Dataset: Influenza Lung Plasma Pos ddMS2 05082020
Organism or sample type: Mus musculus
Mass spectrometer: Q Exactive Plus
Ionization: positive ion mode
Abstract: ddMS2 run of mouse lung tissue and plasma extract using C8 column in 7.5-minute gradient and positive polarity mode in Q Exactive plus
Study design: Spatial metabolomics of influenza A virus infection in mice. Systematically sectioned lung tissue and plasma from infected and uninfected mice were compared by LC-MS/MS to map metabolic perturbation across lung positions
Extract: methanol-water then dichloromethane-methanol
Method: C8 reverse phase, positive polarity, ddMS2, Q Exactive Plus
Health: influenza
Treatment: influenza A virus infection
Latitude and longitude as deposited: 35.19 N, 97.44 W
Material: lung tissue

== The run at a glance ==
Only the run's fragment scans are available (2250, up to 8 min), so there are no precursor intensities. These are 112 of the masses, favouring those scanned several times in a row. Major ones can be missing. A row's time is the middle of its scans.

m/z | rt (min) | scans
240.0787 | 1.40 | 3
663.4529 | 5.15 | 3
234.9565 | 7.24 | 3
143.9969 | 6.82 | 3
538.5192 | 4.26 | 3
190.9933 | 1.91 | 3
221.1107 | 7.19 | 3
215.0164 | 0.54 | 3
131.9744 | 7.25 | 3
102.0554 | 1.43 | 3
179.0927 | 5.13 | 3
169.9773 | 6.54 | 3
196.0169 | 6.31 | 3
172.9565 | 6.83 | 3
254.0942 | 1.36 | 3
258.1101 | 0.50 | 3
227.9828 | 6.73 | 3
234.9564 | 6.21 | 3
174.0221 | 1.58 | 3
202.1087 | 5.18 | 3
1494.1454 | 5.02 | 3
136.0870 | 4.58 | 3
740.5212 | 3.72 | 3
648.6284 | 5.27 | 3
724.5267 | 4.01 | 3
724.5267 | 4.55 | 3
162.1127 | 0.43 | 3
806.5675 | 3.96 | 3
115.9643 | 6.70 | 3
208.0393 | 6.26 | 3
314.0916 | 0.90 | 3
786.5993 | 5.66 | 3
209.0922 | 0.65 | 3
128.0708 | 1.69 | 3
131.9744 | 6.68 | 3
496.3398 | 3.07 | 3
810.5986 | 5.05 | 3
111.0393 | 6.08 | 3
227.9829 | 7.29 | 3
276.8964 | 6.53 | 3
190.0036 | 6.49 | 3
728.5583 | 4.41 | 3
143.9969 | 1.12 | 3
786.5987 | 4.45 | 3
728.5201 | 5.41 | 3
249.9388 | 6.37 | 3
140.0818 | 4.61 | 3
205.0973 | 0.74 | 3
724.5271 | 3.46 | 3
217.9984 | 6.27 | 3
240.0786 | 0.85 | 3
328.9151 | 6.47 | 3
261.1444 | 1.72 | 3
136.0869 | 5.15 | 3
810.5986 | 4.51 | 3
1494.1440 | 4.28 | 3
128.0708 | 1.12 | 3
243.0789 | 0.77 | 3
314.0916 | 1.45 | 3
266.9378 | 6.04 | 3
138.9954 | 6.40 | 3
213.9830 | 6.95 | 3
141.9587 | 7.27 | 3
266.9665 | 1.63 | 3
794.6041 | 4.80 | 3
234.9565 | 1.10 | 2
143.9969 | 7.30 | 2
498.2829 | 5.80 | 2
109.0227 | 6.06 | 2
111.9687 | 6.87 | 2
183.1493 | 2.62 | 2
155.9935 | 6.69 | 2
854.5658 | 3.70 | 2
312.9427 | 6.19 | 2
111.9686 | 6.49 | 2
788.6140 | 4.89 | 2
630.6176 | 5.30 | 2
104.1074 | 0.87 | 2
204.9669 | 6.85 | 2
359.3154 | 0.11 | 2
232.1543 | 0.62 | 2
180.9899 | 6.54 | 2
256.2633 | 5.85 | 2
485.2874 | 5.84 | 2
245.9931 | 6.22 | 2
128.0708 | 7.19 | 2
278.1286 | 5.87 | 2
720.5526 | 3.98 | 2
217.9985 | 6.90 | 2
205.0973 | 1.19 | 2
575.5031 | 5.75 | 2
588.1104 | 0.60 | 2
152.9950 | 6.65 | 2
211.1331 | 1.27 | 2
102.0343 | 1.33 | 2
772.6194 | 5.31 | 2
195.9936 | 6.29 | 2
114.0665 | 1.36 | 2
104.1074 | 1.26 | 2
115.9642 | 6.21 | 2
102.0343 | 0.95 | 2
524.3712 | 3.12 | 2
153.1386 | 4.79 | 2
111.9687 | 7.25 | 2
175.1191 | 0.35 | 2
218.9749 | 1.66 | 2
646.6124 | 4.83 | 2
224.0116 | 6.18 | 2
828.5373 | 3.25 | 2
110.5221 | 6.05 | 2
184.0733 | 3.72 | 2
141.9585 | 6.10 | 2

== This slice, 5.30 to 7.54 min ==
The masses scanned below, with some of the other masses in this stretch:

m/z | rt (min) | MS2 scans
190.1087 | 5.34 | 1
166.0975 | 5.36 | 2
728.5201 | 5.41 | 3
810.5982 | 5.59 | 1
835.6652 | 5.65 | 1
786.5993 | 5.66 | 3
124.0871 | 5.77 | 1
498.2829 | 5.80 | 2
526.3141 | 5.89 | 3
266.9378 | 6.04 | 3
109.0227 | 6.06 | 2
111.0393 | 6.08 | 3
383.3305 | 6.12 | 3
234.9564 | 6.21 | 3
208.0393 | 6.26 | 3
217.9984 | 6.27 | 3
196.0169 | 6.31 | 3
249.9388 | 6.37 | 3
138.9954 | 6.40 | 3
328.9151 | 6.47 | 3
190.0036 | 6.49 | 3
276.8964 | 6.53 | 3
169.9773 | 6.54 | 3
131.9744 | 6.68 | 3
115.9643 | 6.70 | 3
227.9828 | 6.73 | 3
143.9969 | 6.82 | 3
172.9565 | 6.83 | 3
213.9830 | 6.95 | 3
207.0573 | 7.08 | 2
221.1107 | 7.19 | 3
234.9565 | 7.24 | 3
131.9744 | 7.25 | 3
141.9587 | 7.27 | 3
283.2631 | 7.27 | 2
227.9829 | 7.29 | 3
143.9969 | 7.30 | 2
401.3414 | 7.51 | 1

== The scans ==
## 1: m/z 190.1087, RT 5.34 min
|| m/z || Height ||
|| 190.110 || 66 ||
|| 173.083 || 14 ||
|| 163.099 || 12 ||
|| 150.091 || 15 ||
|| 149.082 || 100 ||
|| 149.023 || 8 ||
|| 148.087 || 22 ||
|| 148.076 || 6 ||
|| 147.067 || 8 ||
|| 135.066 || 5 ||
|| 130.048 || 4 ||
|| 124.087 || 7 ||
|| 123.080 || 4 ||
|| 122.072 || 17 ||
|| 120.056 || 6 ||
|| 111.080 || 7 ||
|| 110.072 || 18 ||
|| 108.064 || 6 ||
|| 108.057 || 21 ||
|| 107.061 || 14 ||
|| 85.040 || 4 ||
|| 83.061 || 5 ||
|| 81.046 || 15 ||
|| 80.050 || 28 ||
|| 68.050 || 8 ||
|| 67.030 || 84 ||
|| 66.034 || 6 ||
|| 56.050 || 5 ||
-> Ion formula C9H12N5+; adduct and structure open. Confidence 0.99.

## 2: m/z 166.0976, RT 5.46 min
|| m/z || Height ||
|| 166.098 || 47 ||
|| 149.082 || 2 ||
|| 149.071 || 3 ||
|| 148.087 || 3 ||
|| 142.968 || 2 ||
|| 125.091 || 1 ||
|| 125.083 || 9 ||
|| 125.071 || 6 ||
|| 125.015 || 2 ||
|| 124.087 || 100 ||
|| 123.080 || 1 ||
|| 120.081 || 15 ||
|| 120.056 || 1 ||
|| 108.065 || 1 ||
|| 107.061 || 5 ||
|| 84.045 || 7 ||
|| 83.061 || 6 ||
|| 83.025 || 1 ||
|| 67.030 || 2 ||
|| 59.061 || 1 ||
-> C8H12N3O+; most likely C8H11N3O as [M+H]+. No structure assigned. Confidence 0.87.
Possible structures for C8H11N3O [M+H]+ (probability):
- 0.09 N-(2,5-dimethylpyrimidin-4-yl)acetamide, CC(=O)Nc1nc(C)ncc1C (in silico)
- 0.04 CC(=O)Nc1cnc(C)nc1C (in silico)
- 0.04 CC(=O)Nc1nc(C)cnc1C (in silico)
- 0.83 none of these

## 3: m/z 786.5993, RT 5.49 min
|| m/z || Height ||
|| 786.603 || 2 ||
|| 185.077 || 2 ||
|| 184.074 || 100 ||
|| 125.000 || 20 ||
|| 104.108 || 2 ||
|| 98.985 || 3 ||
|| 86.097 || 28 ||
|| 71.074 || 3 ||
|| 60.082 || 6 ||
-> phosphatidylcholine; PC 36:2; C44H84NO8P; [M+H]+.

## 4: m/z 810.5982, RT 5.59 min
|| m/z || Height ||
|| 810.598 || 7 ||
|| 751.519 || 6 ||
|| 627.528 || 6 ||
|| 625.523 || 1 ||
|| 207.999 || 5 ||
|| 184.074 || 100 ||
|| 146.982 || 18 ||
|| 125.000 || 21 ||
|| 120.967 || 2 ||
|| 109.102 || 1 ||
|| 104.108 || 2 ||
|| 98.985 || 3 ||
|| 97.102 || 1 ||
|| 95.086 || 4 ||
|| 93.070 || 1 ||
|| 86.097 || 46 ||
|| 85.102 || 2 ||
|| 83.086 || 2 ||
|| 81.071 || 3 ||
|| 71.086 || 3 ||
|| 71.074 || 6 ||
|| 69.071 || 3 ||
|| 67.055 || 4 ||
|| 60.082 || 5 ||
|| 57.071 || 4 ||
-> C46H85NO8P+; most likely C46H84NO8P as [M+H]+. No structure assigned. Confidence 0.92.

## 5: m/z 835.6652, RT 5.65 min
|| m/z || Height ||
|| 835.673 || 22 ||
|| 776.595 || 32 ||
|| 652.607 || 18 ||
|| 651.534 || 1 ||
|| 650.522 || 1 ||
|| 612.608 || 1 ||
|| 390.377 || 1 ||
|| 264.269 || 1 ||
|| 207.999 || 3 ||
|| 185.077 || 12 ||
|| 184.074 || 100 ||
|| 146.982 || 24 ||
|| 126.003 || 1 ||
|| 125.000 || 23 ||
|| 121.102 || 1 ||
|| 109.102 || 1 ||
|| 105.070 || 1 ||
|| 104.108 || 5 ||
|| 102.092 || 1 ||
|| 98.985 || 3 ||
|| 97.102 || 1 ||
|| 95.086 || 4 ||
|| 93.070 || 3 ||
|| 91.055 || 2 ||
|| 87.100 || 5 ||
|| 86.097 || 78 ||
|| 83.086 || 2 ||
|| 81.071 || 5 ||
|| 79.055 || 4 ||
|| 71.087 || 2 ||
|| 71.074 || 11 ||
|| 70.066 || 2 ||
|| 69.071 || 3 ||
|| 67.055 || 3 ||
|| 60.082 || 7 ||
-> Ion formula C47H93N2NaO6P+; adduct and structure open. Confidence 0.92.

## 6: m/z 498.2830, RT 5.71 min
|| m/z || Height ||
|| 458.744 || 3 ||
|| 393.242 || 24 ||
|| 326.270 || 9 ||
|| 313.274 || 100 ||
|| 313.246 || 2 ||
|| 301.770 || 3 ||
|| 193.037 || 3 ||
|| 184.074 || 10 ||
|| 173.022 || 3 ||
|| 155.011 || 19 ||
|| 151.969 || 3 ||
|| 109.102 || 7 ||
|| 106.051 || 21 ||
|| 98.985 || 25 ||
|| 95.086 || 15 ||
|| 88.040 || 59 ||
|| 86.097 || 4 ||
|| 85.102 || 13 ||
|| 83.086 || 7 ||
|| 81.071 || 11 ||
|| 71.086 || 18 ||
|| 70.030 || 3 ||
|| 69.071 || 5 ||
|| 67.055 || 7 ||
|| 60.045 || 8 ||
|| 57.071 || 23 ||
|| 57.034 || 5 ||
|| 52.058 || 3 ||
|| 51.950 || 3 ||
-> Fragment formulas: 393.242 C19H38O6P+, 313.274 C19H37O3+, 98.985 H4O4P+, 88.040 C3H6NO2+. [M+H]+ of LPS 16:0, C22H44NO9P. Confidence 0.92.

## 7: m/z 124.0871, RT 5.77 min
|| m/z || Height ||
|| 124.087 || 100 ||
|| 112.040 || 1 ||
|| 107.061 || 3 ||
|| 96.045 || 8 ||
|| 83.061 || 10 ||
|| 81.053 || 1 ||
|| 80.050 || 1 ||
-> Ion formula C6H10N3+; adduct and structure open. Confidence 1.00.

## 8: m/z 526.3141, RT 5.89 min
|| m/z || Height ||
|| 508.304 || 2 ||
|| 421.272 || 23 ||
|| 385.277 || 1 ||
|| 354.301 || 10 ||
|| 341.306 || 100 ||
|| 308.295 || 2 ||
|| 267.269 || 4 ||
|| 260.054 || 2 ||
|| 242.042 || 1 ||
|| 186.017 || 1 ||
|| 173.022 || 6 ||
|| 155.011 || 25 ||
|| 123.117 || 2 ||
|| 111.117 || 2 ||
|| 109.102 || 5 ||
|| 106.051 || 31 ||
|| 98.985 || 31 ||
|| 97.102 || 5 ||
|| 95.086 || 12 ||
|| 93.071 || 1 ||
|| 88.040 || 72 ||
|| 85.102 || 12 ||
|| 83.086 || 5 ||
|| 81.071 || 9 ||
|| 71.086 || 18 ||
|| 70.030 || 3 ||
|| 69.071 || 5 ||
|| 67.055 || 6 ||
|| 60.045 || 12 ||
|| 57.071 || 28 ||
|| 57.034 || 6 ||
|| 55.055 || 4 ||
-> [M+H]+ of LPS 18:0, C24H48NO9P. Confidence 0.95.

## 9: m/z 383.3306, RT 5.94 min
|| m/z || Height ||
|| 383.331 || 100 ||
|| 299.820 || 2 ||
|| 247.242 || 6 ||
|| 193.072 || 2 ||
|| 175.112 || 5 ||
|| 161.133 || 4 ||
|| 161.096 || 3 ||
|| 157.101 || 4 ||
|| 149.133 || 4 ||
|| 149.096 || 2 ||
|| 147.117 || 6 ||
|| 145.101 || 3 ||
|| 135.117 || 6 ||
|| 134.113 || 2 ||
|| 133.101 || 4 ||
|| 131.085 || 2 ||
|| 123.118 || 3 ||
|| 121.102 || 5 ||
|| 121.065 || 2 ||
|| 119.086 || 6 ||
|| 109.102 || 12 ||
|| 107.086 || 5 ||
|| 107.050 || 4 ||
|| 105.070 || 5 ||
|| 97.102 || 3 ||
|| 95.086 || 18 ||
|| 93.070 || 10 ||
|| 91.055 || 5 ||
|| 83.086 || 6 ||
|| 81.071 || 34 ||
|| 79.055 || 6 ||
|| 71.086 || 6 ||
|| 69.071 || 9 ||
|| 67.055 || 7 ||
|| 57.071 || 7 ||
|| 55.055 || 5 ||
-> Level 3: C27H42O | [M+H]+ | C(CCC(C)C)C(C)C1CCC2C3=CC=C4CC(=O)CCC4(C)C3CCC21C or isomer

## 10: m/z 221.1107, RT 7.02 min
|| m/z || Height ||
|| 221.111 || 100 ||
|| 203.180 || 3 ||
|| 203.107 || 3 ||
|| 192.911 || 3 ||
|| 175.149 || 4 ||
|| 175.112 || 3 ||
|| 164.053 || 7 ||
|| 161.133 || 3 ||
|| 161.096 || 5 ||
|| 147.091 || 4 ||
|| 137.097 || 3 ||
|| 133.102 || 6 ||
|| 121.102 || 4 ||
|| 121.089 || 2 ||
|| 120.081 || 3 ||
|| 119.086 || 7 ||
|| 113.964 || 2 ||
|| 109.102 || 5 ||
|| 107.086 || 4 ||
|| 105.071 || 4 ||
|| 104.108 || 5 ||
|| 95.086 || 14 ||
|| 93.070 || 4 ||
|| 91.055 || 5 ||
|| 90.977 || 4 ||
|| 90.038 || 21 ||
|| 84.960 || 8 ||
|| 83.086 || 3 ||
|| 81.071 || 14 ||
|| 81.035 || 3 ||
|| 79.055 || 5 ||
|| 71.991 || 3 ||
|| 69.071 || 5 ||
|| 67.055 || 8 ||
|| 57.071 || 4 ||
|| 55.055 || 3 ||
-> Peaks explained: 164.053 C9H10NS+, 119.086 C9H11+, 95.086 C7H11+, 90.038 C3H8NS+, 81.071 C6H9+, 67.055 C5H7+. Best structure, with high confidence: Xylazine, Cc1cccc(C)c1NC1=NCCCS1 (C12H16N2S, [M+H]+). Confidence 0.91. Class: Benzene and substituted derivatives.
Possible structures for C12H16N2S [M+H]+ (probability):
- 0.91 Xylazine, Cc1cccc(C)c1NC1=NCCCS1
- 0.09 none of these

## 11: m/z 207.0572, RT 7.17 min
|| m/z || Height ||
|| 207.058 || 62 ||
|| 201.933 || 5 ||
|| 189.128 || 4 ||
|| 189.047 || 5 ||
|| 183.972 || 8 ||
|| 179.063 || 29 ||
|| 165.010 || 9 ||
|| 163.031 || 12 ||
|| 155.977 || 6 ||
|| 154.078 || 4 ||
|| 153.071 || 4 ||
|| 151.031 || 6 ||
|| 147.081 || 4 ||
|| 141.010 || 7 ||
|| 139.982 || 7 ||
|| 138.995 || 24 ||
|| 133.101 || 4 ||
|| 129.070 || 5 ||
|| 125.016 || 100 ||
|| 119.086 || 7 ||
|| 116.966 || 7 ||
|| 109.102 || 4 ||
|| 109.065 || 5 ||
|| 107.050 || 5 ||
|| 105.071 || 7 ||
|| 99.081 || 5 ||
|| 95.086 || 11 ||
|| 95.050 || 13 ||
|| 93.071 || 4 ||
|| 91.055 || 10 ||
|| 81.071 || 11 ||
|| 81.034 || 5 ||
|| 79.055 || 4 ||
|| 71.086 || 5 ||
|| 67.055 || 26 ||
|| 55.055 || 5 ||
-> Ion formula C12H12ClO+; adduct and structure open. Another ion of the same compound would help confirm this. Confidence 0.96.

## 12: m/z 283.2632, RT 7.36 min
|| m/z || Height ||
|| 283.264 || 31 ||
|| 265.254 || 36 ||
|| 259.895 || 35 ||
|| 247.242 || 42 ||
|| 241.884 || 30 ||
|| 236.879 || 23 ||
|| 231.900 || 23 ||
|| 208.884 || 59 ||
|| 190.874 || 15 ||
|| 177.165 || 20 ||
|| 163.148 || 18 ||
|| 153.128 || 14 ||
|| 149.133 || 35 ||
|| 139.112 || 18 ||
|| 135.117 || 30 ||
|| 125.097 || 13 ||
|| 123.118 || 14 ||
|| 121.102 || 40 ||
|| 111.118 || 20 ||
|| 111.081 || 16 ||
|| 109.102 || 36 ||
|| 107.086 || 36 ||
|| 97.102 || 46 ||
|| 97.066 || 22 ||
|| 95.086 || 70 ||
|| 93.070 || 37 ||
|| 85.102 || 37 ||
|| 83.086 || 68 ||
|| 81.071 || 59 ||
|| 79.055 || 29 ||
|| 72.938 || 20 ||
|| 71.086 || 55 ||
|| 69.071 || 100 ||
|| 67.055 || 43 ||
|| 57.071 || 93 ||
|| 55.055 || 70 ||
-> Tentative: FA 18:1 (C18H34O2, [M+H]+). The chain is known only by its carbons and double bonds.

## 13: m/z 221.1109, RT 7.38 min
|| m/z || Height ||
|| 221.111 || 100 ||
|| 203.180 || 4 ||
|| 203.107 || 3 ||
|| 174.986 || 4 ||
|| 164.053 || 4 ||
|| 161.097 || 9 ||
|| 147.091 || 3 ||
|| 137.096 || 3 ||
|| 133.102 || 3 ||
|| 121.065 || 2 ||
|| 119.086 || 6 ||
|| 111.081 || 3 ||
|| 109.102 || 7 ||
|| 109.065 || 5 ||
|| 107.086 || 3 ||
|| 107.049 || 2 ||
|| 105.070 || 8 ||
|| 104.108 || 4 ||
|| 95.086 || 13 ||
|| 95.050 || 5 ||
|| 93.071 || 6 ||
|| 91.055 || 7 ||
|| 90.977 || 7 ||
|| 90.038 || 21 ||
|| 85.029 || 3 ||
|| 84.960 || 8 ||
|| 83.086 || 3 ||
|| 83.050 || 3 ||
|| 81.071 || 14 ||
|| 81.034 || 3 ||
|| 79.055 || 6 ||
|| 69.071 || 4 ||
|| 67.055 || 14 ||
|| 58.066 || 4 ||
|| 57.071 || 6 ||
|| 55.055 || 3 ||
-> Best structure, with high confidence: Xylazine, Cc1cccc(C)c1NC1=NCCCS1 (C12H16N2S, [M+H]+). Confidence 0.91. Class: Benzene and substituted derivatives.
Possible structures for C12H16N2S [M+H]+ (probability):
- 0.91 Xylazine, Cc1cccc(C)c1NC1=NCCCS1
- 0.09 none of these

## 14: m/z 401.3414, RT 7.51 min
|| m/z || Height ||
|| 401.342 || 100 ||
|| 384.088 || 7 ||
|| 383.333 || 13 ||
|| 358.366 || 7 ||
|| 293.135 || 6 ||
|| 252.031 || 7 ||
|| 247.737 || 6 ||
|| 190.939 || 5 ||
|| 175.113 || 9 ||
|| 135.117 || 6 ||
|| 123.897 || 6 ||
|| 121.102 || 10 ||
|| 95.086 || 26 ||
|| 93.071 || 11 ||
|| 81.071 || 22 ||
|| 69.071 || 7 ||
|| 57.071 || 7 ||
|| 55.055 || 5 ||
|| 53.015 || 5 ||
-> Ion formula C27H45O2+; adduct and structure open. Confidence 1.00.

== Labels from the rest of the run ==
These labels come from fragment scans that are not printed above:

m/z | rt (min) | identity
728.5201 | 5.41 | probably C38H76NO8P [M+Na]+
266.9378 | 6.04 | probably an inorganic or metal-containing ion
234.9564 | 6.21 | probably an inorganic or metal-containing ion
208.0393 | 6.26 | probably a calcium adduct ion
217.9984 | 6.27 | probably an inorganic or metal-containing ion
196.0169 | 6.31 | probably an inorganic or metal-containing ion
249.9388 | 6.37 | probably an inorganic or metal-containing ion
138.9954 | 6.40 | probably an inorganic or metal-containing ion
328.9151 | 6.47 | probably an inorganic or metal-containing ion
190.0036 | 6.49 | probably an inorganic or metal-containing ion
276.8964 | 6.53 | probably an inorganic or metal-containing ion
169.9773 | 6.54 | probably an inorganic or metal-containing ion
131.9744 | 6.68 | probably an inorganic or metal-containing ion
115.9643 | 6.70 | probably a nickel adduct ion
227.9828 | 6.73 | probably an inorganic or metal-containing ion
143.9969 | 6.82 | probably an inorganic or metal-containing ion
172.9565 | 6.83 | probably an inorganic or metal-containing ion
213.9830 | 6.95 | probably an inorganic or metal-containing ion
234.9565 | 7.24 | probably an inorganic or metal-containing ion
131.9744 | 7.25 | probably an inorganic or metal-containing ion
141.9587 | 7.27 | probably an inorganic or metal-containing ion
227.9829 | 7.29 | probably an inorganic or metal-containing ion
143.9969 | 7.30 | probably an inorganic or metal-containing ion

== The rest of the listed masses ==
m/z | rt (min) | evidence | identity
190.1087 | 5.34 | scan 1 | C9H12N5+
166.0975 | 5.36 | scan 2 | probably C8H11N3O [M+H]+
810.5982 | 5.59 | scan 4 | probably C46H84NO8P [M+H]+
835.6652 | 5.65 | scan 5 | C47H93N2NaO6P+
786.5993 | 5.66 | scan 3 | PC 36:2, C44H84NO8P [M+H]+
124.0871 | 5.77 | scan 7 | C6H10N3+
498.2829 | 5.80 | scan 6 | LPS 16:0, C22H44NO9P [M+H]+
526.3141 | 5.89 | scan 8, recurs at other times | LPS 18:0, C24H48NO9P [M+H]+ (perhaps background, or a peak's tail)
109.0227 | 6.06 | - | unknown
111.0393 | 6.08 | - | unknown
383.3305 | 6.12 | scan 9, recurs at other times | tentatively CC(C)CCCC(C)C1CCC2C3=CC=C4CC(=O)CCC4(C)C3CCC21C or an isomer, C27H42O [M+H]+ (perhaps background, or a peak's tail)
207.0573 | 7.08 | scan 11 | probably C12H12ClO+
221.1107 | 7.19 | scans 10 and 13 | Xylazine, C12H16N2S [M+H]+
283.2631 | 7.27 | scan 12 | tentatively FA 18:1 or an isomer, C18H34O2 [M+H]+
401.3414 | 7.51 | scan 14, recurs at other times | C27H45O2+ (perhaps background, or a peak's tail)